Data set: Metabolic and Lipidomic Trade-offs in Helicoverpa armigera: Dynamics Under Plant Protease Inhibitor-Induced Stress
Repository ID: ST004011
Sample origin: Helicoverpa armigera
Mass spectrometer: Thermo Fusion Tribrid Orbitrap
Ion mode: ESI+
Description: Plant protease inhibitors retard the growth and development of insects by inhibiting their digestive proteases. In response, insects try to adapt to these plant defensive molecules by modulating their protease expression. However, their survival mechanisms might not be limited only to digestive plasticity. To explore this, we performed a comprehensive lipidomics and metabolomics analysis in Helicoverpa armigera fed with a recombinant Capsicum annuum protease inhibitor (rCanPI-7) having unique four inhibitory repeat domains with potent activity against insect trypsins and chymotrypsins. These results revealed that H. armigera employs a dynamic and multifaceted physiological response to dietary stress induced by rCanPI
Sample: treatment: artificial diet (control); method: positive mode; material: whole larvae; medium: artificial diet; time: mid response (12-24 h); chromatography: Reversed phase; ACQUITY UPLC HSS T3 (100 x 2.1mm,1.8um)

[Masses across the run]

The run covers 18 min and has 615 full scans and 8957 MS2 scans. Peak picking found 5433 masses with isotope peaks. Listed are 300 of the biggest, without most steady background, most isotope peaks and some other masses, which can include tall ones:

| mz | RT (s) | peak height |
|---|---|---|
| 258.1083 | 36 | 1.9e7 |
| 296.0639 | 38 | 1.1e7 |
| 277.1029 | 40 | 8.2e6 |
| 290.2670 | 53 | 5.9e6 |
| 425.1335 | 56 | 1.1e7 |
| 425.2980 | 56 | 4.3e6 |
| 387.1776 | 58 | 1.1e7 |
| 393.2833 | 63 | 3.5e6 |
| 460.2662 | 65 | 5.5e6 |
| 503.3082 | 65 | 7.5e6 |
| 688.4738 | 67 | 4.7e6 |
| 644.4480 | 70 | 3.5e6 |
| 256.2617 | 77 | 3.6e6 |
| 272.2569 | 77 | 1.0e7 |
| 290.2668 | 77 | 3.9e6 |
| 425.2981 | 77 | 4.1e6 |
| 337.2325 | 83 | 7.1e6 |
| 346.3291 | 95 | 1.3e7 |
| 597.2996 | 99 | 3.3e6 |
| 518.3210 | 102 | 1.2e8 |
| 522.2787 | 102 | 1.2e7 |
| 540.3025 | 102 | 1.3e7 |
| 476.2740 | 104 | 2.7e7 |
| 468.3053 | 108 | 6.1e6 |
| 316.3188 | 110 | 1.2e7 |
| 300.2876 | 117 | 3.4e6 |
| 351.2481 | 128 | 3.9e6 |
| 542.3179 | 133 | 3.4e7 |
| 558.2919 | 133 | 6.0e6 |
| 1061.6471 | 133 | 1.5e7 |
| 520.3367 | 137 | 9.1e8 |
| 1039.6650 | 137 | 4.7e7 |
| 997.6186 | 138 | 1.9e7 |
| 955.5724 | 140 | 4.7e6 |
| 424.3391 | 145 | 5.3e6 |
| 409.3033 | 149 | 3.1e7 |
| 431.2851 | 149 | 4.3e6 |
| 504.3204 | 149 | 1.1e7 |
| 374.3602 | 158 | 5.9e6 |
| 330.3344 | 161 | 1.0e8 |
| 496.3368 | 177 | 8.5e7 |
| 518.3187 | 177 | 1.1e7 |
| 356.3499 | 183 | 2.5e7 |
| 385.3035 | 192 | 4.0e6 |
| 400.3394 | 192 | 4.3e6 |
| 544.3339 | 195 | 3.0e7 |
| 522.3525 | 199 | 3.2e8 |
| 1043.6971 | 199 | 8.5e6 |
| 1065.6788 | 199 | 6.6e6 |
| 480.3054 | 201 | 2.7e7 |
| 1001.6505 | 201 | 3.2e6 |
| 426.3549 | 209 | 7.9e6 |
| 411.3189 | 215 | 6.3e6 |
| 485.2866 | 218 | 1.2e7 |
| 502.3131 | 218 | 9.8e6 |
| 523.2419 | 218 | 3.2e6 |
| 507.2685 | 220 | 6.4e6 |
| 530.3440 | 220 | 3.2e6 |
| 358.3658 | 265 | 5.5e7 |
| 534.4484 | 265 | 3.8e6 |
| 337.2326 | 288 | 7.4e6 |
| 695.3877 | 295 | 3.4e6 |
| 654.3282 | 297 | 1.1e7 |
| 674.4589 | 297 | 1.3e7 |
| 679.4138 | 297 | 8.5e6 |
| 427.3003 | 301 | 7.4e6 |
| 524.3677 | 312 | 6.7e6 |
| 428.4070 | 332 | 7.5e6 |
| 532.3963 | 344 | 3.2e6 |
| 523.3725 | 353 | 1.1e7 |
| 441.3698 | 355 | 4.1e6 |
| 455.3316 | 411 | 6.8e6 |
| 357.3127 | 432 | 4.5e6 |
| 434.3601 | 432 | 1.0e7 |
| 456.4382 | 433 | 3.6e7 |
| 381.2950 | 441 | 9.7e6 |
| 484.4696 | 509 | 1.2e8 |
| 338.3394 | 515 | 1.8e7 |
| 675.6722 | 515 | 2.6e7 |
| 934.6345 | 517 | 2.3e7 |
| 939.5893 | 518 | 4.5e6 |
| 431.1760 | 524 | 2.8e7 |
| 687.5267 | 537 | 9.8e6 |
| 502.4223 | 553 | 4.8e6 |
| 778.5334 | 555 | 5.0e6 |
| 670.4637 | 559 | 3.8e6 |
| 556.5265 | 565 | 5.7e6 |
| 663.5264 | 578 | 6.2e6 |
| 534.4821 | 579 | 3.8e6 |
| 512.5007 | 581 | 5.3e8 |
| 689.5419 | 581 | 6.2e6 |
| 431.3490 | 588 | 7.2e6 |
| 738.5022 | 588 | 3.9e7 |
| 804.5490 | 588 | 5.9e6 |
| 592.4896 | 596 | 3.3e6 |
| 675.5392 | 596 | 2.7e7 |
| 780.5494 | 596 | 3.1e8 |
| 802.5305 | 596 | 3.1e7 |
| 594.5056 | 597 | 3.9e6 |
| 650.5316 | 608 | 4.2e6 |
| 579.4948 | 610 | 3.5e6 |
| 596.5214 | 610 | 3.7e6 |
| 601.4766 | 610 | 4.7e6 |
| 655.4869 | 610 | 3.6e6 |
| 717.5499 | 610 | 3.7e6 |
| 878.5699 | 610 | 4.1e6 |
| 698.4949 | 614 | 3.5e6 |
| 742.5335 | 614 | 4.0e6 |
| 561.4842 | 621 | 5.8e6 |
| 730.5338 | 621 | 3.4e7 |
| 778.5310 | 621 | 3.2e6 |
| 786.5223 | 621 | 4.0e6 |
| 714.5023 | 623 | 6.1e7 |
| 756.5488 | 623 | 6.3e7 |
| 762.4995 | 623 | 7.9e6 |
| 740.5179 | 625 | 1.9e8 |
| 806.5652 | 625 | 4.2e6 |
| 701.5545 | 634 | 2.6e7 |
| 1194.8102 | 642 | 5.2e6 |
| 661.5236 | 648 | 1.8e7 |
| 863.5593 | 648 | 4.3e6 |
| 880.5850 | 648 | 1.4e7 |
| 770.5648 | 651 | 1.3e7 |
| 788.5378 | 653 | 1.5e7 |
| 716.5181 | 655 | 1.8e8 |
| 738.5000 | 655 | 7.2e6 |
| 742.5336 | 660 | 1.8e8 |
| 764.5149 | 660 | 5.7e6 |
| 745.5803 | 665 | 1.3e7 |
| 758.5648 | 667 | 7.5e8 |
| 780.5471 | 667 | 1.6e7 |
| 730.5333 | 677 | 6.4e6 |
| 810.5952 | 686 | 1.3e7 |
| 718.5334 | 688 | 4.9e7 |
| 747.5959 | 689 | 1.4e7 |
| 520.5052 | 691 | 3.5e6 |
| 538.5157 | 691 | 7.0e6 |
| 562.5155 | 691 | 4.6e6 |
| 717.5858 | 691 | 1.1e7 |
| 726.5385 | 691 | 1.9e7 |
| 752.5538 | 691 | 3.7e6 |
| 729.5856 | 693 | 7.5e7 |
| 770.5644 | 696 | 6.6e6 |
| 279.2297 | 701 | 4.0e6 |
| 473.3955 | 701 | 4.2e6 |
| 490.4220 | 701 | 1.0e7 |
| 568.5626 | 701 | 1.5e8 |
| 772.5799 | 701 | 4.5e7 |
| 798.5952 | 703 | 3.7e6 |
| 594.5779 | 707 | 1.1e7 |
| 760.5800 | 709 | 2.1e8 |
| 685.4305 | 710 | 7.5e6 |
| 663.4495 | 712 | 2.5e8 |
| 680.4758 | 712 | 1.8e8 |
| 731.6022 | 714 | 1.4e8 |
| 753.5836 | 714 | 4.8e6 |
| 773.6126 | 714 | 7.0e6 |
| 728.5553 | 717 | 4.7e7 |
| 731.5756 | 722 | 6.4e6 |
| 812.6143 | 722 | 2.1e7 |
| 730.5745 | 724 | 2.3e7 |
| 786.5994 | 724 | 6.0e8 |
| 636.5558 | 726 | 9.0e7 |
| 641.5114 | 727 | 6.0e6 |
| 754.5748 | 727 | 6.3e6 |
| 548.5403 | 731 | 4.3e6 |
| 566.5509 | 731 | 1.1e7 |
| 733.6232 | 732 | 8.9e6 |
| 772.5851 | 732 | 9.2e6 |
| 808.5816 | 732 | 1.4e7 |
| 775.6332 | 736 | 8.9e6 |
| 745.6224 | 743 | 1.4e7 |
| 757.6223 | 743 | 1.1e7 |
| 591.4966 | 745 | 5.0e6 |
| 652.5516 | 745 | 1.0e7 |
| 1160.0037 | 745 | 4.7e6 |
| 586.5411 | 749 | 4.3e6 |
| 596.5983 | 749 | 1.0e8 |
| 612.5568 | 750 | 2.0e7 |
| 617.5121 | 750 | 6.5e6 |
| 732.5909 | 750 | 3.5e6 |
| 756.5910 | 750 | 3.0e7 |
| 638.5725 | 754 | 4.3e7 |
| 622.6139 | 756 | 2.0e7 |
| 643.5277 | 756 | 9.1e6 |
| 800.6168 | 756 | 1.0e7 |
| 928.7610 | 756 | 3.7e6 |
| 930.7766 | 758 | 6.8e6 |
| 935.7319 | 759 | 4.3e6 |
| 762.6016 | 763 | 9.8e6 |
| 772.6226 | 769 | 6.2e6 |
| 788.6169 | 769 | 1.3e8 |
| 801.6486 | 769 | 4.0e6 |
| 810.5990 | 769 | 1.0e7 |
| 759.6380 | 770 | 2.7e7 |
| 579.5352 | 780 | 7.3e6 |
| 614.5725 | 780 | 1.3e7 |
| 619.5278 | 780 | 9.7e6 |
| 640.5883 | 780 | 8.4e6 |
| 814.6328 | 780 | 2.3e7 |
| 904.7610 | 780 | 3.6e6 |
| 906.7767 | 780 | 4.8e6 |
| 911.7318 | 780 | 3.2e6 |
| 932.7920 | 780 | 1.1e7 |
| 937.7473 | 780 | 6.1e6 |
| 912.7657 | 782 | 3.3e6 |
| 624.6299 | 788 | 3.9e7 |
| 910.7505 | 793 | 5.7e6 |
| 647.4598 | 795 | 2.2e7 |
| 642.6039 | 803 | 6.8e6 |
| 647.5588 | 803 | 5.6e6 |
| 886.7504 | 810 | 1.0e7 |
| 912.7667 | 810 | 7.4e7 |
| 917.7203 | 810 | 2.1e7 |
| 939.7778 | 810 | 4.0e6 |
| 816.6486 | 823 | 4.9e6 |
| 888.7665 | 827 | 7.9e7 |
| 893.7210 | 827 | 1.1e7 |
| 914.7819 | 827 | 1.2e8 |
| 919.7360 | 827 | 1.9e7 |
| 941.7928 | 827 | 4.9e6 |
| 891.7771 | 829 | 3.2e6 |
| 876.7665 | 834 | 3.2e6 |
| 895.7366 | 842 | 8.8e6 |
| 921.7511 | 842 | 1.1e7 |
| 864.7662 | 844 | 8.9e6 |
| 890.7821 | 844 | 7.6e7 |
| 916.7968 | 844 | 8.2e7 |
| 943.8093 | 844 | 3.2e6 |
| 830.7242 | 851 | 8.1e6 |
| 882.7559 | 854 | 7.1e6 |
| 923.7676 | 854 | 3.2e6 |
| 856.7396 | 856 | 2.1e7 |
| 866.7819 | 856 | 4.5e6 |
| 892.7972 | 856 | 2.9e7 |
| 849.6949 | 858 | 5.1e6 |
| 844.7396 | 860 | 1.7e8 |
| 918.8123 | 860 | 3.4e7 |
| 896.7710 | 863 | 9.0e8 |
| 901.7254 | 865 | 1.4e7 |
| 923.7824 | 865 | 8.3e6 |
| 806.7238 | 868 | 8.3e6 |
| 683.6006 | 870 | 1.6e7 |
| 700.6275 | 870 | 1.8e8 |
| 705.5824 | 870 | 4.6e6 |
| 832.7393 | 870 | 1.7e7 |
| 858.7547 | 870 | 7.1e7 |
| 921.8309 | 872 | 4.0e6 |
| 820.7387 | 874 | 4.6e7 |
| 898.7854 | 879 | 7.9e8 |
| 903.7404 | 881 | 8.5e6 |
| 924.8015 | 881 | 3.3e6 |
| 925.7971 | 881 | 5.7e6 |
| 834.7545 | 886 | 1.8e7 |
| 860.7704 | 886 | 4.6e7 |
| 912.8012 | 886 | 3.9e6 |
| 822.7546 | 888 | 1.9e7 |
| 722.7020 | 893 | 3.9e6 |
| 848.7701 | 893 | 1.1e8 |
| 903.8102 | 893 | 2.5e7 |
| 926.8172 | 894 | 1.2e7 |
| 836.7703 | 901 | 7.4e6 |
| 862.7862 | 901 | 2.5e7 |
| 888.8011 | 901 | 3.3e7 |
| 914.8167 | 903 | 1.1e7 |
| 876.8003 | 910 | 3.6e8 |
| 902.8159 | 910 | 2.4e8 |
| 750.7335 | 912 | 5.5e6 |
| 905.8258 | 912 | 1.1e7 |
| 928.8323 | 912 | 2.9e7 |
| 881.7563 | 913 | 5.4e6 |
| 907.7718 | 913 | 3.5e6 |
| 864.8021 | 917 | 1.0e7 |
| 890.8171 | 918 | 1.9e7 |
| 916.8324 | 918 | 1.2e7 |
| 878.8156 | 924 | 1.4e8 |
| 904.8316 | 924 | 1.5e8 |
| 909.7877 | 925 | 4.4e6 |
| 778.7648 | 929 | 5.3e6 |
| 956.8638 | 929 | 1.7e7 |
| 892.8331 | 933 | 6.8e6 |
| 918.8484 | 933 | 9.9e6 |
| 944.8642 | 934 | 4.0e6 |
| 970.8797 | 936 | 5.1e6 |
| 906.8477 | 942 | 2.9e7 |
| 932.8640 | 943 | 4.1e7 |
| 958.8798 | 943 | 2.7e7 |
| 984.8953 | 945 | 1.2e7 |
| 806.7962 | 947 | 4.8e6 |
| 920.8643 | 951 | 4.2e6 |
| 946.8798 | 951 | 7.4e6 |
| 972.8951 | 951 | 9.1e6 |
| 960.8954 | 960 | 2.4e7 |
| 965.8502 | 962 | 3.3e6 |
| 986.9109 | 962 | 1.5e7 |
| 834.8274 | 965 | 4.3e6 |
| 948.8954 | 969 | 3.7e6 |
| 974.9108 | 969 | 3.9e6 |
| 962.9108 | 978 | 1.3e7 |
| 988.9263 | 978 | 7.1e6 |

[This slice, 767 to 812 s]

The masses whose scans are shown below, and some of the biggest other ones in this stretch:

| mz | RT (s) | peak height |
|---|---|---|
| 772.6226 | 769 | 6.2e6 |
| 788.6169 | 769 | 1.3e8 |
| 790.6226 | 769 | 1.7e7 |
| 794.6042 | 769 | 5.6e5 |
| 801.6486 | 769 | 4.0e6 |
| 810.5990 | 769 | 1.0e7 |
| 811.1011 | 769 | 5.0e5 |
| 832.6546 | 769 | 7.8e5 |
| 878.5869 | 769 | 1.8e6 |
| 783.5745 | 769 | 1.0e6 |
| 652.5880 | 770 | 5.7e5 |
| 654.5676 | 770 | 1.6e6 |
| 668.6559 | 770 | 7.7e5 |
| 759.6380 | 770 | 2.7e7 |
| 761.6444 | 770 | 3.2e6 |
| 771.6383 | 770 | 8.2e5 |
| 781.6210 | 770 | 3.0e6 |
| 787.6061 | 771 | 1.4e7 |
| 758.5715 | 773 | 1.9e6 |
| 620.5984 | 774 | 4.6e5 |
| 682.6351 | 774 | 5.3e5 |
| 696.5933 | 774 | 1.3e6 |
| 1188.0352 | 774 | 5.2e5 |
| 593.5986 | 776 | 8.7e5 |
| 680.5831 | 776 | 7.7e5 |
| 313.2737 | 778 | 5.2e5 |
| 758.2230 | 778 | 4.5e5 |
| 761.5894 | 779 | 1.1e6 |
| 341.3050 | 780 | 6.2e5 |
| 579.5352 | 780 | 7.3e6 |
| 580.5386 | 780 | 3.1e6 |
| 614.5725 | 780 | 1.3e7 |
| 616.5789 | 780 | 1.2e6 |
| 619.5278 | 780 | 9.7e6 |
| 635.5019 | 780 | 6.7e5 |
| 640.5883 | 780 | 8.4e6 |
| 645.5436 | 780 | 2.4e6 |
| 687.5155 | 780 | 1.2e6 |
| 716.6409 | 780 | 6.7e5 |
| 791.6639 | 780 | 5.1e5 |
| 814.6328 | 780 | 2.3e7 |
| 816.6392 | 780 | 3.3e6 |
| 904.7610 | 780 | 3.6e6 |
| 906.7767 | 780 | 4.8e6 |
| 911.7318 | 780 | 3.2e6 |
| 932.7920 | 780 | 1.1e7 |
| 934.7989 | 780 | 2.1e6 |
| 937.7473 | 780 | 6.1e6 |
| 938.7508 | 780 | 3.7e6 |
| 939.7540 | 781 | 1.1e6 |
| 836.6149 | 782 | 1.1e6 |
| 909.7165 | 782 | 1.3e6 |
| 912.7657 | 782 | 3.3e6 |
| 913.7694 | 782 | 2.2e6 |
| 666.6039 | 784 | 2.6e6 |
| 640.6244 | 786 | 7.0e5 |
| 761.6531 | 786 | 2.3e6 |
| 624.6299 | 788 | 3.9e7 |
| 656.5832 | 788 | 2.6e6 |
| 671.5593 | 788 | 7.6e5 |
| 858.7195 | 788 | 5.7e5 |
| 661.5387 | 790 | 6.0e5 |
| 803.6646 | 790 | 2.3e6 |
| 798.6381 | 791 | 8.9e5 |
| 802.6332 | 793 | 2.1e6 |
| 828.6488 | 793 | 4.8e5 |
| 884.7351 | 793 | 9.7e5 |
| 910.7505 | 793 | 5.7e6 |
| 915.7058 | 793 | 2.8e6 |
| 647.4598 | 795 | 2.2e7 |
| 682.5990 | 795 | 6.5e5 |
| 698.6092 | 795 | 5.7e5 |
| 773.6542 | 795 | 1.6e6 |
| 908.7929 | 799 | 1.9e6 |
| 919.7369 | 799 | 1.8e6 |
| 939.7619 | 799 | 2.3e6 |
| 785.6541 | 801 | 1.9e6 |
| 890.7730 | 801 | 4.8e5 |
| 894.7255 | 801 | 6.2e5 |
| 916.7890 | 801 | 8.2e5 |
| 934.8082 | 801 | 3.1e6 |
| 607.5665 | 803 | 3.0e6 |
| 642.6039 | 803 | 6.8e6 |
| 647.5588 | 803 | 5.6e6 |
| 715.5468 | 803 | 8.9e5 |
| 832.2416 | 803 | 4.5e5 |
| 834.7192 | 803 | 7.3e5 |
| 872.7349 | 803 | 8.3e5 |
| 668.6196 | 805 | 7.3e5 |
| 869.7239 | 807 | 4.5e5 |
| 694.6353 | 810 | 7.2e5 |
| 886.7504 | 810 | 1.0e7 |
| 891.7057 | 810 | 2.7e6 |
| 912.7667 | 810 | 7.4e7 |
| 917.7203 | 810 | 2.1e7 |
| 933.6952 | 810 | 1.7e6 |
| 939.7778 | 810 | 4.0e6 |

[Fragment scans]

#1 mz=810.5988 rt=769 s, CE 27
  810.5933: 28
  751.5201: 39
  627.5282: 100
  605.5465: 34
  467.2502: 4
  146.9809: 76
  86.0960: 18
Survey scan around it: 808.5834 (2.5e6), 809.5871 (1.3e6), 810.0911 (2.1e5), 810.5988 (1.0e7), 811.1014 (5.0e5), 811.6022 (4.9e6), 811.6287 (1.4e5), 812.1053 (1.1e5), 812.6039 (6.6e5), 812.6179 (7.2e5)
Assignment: [M+Na]+ of PC 36:1, C44H86NO8P. Another ion of the same compound would help confirm this. Estimated probability 0.92.

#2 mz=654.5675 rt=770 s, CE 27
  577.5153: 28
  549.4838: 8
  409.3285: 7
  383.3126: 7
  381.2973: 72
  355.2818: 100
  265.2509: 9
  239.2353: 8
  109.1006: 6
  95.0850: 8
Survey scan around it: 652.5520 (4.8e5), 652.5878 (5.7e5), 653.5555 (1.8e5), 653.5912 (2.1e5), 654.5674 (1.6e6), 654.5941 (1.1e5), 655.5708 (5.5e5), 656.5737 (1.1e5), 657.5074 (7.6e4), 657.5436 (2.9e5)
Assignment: C39H76NO6+; most likely C39H72O6 as [M+NH4]+. No structure assigned. Estimated probability 0.97. Class: Glycerolipids.

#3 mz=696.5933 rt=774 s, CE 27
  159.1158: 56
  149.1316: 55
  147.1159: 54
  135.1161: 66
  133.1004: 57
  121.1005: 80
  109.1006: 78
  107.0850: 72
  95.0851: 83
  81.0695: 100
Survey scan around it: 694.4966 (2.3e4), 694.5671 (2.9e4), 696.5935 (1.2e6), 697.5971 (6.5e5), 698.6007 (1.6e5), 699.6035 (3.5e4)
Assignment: Formula candidates: C45H78NO4+ 0.40.

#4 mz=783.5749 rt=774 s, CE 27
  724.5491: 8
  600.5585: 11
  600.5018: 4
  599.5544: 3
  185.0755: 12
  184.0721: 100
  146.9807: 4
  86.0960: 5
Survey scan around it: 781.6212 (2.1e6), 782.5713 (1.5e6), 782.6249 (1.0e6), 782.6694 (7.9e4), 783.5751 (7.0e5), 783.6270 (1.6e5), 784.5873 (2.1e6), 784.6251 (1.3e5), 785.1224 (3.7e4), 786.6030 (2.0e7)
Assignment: Probably SM 37:1;O2, C42H85N2O6P, as [M+K]+. Another ion of the same compound would help confirm this. Estimated probability 0.78.

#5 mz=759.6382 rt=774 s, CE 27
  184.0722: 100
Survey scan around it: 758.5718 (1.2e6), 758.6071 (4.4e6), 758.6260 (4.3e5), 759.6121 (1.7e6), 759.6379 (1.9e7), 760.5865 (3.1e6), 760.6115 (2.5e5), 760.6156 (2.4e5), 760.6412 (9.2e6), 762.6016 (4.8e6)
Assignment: [M+H]+ of SM 38:1;O2, C43H87N2O6P (rule-based lipid annotation).

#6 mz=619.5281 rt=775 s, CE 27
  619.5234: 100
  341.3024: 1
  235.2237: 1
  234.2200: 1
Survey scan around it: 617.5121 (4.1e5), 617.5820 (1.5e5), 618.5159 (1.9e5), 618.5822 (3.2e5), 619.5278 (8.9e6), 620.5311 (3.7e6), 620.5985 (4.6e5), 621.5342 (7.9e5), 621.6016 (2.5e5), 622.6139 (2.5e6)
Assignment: Composition C37H72NaO5+; not identified further. Another ion of the same compound would help confirm this.

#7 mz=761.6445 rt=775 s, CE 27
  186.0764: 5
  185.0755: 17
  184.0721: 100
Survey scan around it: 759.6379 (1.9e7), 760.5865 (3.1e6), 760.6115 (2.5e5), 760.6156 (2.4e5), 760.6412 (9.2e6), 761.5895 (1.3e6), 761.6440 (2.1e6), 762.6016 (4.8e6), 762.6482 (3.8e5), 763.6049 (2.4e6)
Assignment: Probably SM 38:1;O2, C43H87N2O6P, as [M+H]+. What was isolated is the M+2 isotope of that ion. Estimated probability 0.88.

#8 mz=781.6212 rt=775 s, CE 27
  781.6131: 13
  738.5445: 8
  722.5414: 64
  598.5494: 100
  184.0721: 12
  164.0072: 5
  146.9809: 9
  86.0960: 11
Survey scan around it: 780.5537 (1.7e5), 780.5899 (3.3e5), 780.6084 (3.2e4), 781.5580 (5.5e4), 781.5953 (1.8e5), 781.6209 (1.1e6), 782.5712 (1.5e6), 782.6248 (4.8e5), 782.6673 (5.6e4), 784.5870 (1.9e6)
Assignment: Appears at about the same time as scan 5, and together they fit one molecule, C43H87N2O6P, as [M+H]+ there and [M+Na]+ here. So this ion is probably C43H87N2NaO6P+.

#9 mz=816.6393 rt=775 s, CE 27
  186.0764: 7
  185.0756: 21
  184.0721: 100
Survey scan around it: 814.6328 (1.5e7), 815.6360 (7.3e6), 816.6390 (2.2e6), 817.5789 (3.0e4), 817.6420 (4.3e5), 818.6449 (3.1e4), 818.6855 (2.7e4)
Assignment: Probably PC 38:2, C46H88NO8P, as [M+H]+. What was isolated is the M+2 isotope of that ion. Estimated probability 0.86.

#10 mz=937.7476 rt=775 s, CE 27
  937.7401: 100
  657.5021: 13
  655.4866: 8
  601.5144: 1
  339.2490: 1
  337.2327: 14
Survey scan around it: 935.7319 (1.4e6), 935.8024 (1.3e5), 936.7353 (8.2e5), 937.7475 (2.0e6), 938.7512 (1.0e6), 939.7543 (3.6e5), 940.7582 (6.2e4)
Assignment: Ion formula probably C57H102NaO8+.

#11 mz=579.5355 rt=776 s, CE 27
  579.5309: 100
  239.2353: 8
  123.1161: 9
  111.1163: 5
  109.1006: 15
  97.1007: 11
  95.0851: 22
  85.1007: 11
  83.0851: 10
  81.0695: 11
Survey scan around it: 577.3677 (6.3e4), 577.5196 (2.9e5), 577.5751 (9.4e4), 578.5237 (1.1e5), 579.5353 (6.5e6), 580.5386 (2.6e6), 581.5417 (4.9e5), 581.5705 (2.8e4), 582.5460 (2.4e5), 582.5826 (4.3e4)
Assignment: C37H71O4+; most likely C37H72O5 as [M+H-H2O]+. No structure assigned. Estimated probability 0.87. Class: Glycerolipids.

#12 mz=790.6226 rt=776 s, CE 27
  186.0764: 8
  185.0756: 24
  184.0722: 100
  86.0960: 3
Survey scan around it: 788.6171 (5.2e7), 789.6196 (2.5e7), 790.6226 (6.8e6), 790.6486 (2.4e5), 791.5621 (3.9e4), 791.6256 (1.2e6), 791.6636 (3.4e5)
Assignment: Tentatively the lipid PC 36:1 (C44H86NO8P, [M+H]+). What was isolated is the M+2 isotope of that ion. Estimated probability 0.66.

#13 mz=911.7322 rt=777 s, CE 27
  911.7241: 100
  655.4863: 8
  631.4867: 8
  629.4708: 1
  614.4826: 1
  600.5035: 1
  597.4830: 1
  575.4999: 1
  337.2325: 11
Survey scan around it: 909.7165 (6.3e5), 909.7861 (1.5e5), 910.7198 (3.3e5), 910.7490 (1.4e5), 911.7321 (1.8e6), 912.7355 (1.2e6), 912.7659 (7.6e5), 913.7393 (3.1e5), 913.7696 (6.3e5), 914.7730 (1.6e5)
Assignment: Ion formula probably C55H100NaO8+.

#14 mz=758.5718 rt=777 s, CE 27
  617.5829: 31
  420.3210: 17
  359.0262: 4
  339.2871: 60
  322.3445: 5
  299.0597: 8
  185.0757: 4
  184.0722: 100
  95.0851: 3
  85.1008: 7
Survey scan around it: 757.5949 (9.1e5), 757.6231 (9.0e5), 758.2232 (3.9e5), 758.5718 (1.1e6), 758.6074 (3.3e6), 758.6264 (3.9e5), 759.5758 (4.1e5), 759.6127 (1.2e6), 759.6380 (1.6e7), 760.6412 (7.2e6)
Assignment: Probably PC 34:2, C42H80NO8P, as [M+H]+. Estimated probability 0.90. The spectrum may be mixed.

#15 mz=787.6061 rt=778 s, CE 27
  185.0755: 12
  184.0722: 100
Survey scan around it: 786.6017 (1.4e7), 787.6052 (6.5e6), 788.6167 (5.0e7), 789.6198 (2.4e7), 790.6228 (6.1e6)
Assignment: Ion formula probably C44H85NO8P+. Estimated probability 0.87. Class: Glycerophospholipids. What was isolated is the M+1 isotope of that ion.

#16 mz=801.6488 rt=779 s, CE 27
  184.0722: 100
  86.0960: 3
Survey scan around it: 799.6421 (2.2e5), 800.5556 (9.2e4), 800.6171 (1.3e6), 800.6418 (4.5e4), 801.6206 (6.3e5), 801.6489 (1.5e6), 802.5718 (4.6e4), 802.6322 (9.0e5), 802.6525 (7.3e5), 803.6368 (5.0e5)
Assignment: Ion formula probably C45H90N2O7P+. Another ion of the same compound would help confirm this. Estimated probability 0.57.

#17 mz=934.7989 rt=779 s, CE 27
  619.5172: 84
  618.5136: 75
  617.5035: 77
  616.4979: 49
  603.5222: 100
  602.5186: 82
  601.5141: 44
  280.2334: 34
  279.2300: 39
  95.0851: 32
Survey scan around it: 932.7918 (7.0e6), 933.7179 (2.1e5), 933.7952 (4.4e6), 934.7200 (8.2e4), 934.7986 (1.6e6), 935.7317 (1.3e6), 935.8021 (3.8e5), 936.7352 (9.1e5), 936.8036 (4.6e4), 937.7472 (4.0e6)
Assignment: Ion formula probably C57H106NO8+.

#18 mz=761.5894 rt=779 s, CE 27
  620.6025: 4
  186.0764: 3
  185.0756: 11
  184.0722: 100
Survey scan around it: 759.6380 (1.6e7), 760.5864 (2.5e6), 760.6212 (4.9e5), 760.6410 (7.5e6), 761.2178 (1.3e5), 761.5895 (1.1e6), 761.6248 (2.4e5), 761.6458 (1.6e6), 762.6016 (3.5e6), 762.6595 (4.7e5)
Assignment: Probably PC 34:1, C42H82NO8P, as [M+H]+. What was isolated is the M+1 isotope of that ion. Estimated probability 0.87. The spectrum may be mixed.

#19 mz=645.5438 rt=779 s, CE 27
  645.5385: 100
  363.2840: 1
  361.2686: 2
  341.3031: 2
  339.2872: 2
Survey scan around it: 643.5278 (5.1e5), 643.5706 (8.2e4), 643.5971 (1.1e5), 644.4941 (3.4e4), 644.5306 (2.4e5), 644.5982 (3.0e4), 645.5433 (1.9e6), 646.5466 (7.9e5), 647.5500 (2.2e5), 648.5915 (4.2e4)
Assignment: Ion formula probably C39H74NaO5+.

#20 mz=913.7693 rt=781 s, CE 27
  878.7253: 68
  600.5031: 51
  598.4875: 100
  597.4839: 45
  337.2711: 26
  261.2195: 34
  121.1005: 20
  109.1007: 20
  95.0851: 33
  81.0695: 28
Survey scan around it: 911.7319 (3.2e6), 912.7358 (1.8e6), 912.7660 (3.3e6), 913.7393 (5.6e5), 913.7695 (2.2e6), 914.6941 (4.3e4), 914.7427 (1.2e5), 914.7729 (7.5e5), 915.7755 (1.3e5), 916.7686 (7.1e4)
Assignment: Precursor loses H2O + NH3 to 878.7253. Ion formula probably C57H102NO7+. Estimated probability 0.87. Class: Glycerolipids. What was isolated is the M+1 isotope of that ion.

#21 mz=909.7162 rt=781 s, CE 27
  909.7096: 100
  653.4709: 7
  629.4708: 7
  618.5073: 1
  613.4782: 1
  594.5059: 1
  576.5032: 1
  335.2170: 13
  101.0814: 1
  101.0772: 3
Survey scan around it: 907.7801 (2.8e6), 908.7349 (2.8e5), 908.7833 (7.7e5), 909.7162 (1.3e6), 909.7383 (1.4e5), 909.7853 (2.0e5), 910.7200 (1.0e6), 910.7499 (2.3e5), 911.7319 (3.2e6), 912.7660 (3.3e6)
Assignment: Ion formula probably C55H98NaO8+.

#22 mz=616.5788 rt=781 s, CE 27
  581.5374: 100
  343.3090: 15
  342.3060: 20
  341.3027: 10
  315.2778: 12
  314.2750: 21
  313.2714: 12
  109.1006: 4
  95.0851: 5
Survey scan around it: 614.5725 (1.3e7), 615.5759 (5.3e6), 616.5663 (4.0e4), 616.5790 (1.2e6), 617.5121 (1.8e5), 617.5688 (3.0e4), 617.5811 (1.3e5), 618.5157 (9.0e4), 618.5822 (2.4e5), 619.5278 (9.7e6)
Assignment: Precursor loses H2O + NH3 to 581.5374. Ion formula probably C37H76NO5+. What was isolated is the M+2 isotope of that ion. Estimated probability 0.84.

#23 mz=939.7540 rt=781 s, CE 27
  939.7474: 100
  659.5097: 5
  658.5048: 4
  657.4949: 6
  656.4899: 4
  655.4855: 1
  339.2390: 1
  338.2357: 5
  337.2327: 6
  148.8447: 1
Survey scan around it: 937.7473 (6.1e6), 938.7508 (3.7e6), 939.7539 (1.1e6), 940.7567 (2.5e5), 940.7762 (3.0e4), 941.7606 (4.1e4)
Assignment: Ion formula probably C57H104NaO8+. A better scan would help confirm this.

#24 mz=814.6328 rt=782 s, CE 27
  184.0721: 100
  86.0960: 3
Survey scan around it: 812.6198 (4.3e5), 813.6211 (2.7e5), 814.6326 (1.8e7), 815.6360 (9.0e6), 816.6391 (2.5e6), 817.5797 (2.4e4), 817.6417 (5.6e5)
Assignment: C46H89NO8P+; most likely C46H88NO8P as [M+H]+. No structure assigned. Estimated probability 0.91. Class: Glycerophospholipids.

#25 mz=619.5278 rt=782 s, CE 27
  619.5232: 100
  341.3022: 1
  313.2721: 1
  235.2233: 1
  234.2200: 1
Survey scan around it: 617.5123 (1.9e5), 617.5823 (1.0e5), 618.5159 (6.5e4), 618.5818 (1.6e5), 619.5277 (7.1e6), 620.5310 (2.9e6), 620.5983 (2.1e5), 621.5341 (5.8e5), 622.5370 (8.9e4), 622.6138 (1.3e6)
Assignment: Composition C37H72NaO5+; not identified further. Another ion of the same compound would help confirm this.

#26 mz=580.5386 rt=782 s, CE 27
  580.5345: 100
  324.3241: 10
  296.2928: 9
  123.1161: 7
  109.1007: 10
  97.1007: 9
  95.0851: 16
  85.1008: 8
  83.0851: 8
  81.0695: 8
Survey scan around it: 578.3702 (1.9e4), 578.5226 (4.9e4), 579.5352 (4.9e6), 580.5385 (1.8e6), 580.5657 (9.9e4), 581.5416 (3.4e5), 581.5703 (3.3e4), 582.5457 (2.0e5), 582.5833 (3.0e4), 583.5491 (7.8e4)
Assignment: Ion formula probably C37H71O4+.

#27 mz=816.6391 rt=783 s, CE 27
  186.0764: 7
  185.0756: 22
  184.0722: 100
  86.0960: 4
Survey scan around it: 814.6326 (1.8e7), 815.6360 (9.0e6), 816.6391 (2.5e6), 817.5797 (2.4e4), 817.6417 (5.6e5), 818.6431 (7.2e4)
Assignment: Probably PC 38:2, C46H88NO8P, as [M+H]+. What was isolated is the M+2 isotope of that ion. Estimated probability 0.85.

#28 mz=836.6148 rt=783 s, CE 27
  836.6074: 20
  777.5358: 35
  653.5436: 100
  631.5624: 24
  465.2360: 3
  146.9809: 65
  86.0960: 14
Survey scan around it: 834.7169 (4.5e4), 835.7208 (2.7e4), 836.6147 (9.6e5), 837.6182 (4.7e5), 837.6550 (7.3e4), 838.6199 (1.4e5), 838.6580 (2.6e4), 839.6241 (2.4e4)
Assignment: Elutes with scan 24, and the two masses fit one molecule, C46H88NO8P, as [M+H]+ there and [M+Na]+ here. Precursor loses C3H9N to 777.5358. Probably PC 38:2, C46H88NO8P, as [M+Na]+. Another ion of the same compound would help confirm this. Estimated probability 0.85.

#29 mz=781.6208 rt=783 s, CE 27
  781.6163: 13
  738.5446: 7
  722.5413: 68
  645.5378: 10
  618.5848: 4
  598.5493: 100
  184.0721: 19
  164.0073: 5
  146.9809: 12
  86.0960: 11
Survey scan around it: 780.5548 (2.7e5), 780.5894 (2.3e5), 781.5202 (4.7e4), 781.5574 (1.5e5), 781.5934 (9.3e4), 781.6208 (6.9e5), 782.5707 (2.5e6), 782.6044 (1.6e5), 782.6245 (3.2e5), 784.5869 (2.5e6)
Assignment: Appears at about the same time as scan 5, and the two masses fit one molecule, C43H87N2O6P, as [M+H]+ there and [M+Na]+ here. So this ion is probably C43H87N2NaO6P+.

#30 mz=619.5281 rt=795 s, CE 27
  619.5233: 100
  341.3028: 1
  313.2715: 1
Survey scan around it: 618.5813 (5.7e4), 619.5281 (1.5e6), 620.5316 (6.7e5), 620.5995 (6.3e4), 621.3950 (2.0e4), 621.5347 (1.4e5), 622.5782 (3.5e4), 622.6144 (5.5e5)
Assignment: Ion formula probably C37H72NaO5+.

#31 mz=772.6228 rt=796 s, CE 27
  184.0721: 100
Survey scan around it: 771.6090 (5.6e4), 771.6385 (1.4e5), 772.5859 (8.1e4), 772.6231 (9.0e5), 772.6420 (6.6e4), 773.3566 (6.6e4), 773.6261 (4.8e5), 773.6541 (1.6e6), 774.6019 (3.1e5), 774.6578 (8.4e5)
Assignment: [M+H]+ of PC O-36:2, C44H86NO7P. Estimated probability 0.96.

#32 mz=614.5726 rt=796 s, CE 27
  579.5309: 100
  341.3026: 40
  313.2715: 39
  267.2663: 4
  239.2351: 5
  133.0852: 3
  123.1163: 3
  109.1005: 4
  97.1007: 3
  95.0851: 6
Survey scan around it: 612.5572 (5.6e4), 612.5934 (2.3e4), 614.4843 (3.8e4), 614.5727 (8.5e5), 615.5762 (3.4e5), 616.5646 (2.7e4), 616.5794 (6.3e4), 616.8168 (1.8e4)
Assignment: This mass peaks at the same time as that of scan 11, and together they fit one molecule, C37H72O5, as [M+H-H2O]+ there and [M+NH4]+ here. [M+NH4]+ of DG 16:0_18:0, C37H72O5 (rule-based lipid annotation).

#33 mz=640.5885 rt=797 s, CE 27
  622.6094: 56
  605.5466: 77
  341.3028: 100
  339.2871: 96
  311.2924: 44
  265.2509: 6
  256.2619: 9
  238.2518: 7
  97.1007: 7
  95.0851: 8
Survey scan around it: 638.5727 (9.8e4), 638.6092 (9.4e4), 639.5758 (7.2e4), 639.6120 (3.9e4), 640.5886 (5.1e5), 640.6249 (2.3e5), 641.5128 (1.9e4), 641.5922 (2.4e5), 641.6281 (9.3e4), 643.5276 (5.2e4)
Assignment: DG 18:0_18:1, C39H74O5, [M+NH4]+; diacylglycerol by its class-specific fragments.

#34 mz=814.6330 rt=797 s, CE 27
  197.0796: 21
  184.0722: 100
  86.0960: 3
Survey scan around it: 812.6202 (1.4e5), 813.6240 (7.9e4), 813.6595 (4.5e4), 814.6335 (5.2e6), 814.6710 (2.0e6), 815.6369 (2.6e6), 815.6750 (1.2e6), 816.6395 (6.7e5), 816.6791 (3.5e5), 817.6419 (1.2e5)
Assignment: This mass peaks at the same time as that of scan 28, and the two masses fit one molecule, C46H88NO8P, as [M+Na]+ there and [M+H]+ here. [M+H]+ of PC 38:2, C46H88NO8P (rule-based lipid annotation).

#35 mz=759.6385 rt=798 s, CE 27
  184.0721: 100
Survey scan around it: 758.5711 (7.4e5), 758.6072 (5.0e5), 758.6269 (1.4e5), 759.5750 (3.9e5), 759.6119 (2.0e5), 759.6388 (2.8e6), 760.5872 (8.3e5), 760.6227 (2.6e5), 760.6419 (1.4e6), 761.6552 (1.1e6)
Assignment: SM 38:1;O2, C43H87N2O6P, [M+H]+; sphingomyelin by its class-specific fragments.

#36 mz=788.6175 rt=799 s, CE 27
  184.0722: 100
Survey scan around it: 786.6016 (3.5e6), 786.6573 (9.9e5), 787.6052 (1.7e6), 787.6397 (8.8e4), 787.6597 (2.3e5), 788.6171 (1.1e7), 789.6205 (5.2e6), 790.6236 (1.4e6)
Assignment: This mass peaks at the same time as that of scan 1, and together they fit one molecule, C44H86NO8P, as [M+Na]+ there and [M+H]+ here. So this ion is probably C44H87NO8P+.

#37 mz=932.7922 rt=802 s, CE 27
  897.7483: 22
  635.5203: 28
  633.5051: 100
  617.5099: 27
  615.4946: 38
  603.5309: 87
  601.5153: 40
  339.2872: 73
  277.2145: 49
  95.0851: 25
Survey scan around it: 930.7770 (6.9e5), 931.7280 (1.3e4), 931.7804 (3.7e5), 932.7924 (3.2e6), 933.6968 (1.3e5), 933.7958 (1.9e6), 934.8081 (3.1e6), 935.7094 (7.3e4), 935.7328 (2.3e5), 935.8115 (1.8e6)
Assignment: Ion formula probably C57H106NO8+.

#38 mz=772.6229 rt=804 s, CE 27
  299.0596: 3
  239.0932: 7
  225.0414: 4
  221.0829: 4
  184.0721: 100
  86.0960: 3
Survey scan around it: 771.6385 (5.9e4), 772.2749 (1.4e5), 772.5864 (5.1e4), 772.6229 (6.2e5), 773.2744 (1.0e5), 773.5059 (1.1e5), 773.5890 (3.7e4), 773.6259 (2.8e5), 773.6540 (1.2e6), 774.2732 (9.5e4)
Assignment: [M+H]+ of PC O-36:2, C44H86NO7P (rule-based lipid annotation).

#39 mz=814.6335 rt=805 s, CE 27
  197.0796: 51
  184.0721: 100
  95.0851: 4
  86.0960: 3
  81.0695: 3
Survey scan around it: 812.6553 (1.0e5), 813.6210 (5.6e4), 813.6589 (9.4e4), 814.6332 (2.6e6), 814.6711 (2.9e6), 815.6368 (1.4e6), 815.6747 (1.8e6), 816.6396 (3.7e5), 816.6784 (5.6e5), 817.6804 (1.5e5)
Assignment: This mass peaks at the same time as that of scan 28, and together they fit one molecule, C46H88NO8P, as [M+Na]+ there and [M+H]+ here. The ion is then C46H89NO8P+.

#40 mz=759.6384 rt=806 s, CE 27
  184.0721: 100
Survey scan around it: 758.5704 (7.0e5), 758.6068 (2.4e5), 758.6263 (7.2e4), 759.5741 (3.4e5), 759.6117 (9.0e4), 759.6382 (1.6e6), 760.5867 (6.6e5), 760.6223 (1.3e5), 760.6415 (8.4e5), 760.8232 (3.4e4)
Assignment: [M+H]+ of SM 38:1;O2, C43H87N2O6P. Estimated probability 1.00.

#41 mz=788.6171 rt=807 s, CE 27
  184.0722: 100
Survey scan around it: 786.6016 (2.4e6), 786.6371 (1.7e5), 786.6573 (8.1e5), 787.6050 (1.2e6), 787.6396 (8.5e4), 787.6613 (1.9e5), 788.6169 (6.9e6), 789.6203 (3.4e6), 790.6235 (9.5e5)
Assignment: This mass peaks at the same time as that of scan 1, and together they fit one molecule, C44H86NO8P, as [M+Na]+ there and [M+H]+ here. The ion is then C44H87NO8P+.

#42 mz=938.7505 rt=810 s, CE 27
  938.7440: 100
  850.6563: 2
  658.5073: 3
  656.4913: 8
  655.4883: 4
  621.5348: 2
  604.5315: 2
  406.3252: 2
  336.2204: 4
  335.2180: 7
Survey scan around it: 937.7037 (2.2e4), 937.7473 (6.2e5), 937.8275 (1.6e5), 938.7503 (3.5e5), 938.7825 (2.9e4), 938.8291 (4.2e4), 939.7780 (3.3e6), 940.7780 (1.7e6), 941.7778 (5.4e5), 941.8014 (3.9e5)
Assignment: Ion formula probably C57H102NaO8+.

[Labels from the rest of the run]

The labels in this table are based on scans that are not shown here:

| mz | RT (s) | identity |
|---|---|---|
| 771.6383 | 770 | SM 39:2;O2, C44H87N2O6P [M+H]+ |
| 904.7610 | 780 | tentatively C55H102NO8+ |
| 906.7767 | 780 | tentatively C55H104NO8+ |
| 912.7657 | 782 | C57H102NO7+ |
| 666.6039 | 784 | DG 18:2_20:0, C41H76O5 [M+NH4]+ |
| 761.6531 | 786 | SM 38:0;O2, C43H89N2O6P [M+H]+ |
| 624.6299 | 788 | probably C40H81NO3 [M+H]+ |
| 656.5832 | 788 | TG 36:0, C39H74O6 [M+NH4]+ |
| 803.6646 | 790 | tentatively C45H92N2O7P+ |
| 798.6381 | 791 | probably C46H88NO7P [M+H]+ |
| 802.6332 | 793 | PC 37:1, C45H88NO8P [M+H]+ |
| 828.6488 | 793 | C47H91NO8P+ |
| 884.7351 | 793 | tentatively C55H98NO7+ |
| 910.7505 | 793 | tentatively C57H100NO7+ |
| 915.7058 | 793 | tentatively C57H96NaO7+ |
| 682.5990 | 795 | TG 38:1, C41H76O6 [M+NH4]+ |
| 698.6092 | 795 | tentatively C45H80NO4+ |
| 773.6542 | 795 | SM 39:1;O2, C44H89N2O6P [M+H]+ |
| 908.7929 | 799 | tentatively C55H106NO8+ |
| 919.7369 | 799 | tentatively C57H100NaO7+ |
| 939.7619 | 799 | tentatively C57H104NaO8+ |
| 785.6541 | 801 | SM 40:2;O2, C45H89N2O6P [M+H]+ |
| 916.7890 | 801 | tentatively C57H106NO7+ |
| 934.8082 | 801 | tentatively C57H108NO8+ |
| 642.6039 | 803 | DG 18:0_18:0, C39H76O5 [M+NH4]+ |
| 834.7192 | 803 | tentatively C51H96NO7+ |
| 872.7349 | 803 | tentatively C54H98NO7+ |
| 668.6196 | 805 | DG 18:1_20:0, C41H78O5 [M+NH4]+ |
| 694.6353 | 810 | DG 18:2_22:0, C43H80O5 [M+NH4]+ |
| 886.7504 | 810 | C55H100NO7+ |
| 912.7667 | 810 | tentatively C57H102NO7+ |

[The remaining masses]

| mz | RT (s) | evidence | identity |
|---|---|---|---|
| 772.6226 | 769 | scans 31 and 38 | PC O-36:2, C44H86NO7P [M+H]+ |
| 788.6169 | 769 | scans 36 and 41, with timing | probably [M+H]+ of the molecule that gives 810.5990 (likely PC 36:1) |
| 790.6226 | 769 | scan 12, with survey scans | probably an isotope peak of 788.6169 |
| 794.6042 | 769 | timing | probably [M+Na]+ of the molecule that gives 772.6226 (PC O-36:2) |
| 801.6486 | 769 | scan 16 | tentatively C45H90N2O7P+ |
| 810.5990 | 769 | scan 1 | likely PC 36:1, C44H86NO8P [M+Na]+ |
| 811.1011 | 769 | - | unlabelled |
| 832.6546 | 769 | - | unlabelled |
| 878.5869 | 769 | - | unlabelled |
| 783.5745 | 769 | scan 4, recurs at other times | likely SM 37:1;O2, C42H85N2O6P [M+K]+ (perhaps background, or a peak's tail) |
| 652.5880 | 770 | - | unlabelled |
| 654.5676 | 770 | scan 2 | probably C39H72O6 [M+NH4]+ |
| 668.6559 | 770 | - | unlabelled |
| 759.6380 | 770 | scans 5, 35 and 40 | SM 38:1;O2, C43H87N2O6P [M+H]+ |
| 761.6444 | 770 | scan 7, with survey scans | probably an isotope peak of 759.6380 |
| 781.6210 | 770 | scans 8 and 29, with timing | probably [M+Na]+ of the molecule that gives 759.6380 (SM 38:1;O2) |
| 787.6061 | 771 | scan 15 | perhaps an isotope peak of C44H85NO8P+ |
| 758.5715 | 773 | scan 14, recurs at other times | likely PC 34:2, C42H80NO8P [M+H]+ (the spectrum may be mixed) (perhaps background, or a peak's tail) |
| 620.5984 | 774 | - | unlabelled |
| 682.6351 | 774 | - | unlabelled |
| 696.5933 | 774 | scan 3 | unlabelled |
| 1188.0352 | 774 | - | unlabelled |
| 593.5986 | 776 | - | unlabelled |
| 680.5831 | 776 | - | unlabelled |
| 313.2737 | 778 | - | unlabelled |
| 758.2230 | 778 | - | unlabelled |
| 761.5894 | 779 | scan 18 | perhaps an isotope peak of C42H83NO8P+ |
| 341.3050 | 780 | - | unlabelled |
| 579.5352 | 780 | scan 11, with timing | probably [M+H-H2O]+ of the molecule that gives 614.5725 (DG 16:0_18:0) |
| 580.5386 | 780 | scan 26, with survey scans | probably an isotope peak of 579.5352 |
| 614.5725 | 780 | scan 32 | DG 16:0_18:0, C37H72O5 [M+NH4]+ |
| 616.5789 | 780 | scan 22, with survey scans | probably an isotope peak of 614.5725 |
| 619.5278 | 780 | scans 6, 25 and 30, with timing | probably [M+Na]+ of the molecule that gives 614.5725 (DG 16:0_18:0) |
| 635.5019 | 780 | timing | probably [M+K]+ of the molecule that gives 614.5725 (DG 16:0_18:0) |
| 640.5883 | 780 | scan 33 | DG 18:0_18:1, C39H74O5 [M+NH4]+ |
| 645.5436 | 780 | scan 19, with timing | probably [M+Na]+ of the molecule that gives 640.5883 (DG 18:0_18:1) |
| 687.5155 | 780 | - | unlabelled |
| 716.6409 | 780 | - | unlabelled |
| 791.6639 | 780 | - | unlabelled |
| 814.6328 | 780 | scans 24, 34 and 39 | PC 38:2, C46H88NO8P [M+H]+ |
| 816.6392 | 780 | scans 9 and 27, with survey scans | probably an isotope peak of 814.6328 |
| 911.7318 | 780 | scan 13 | tentatively C55H100NaO8+ |
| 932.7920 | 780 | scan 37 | tentatively C57H106NO8+ |
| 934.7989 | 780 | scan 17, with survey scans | probably an isotope peak of 932.7920 |
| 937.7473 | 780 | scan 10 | tentatively C57H102NaO8+ |
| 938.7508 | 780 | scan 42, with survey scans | probably an isotope peak of 937.7473 |
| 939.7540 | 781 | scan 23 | tentatively C57H104NaO8+ |
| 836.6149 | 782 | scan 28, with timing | probably [M+Na]+ of the molecule that gives 814.6328 (PC 38:2) |
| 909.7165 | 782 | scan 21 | tentatively C55H98NaO8+ |
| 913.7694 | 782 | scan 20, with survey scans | probably an isotope peak of 912.7657 |
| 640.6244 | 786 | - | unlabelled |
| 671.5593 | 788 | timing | probably [M+Na]+ of the molecule that gives 666.6039 (DG 18:2_20:0) |
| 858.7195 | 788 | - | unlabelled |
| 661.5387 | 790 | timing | probably [M+Na]+ of the molecule that gives 656.5832 (TG 36:0) |
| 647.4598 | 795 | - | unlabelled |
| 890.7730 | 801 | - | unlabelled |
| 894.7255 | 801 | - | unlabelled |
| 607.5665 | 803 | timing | probably [M+H-H2O]+ of the molecule that gives 642.6039 (DG 18:0_18:0) |
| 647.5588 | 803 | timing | probably [M+Na]+ of the molecule that gives 642.6039 (DG 18:0_18:0) |
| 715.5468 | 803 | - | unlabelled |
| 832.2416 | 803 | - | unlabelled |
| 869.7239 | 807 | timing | probably [M+H]+ of the molecule that gives 886.7504 (C55H96O7) |
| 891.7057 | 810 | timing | probably [M+Na]+ of the molecule that gives 886.7504 (C55H96O7) |
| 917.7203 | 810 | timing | probably [M+Na]+ of the molecule that gives 912.7667 (tentatively C57H98O7) |
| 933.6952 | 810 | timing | probably [M+K]+ of the molecule that gives 912.7667 (tentatively C57H98O7) |
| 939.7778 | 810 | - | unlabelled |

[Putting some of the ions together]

- At 769 s, 2 masses probably come from one molecule, likely PC 36:1 (C44H86NO8P): 810.5990 [M+Na]+ and 788.6169 [M+H]+.
- At 769 s, 2 masses probably come from one molecule, PC O-36:2 (C44H86NO7P): 772.6226 [M+H]+ and 794.6042 [M+Na]+.
- At 770 s, 2 masses probably come from one molecule, SM 38:1;O2 (C43H87N2O6P): 759.6380 [M+H]+ and 781.6210 [M+Na]+.
- At 780 s, 2 masses probably come from one molecule, PC 38:2 (C46H88NO8P): 814.6328 [M+H]+ and 836.6149 [M+Na]+.
- At 780 s, 4 masses probably come from one molecule, DG 16:0_18:0 (C37H72O5): 614.5725 [M+NH4]+, 619.5278 [M+Na]+, 635.5019 [M+K]+ and 579.5352 [M+H-H2O]+.
- At 780 s, 2 masses probably come from one molecule, DG 18:0_18:1 (C39H74O5): 640.5883 [M+NH4]+ and 645.5436 [M+Na]+.
- At 784 s, 2 masses probably come from one molecule, DG 18:2_20:0 (C41H76O5): 666.6039 [M+NH4]+ and 671.5593 [M+Na]+.
- At 788 s, 2 masses probably come from one molecule, TG 36:0 (C39H74O6): 656.5832 [M+NH4]+ and 661.5387 [M+Na]+.
- At 803 s, 3 masses probably come from one molecule, DG 18:0_18:0 (C39H76O5): 642.6039 [M+NH4]+, 647.5588 [M+Na]+ and 607.5665 [M+H-H2O]+.
- At 810 s, 3 masses probably come from one molecule, C57H98O7: 912.7667 [M+NH4]+, 917.7203 [M+Na]+ and 933.6952 [M+K]+.
- At 810 s, 3 masses probably come from one molecule, C55H96O7: 886.7504 [M+NH4]+, 869.7239 [M+H]+ and 891.7057 [M+Na]+.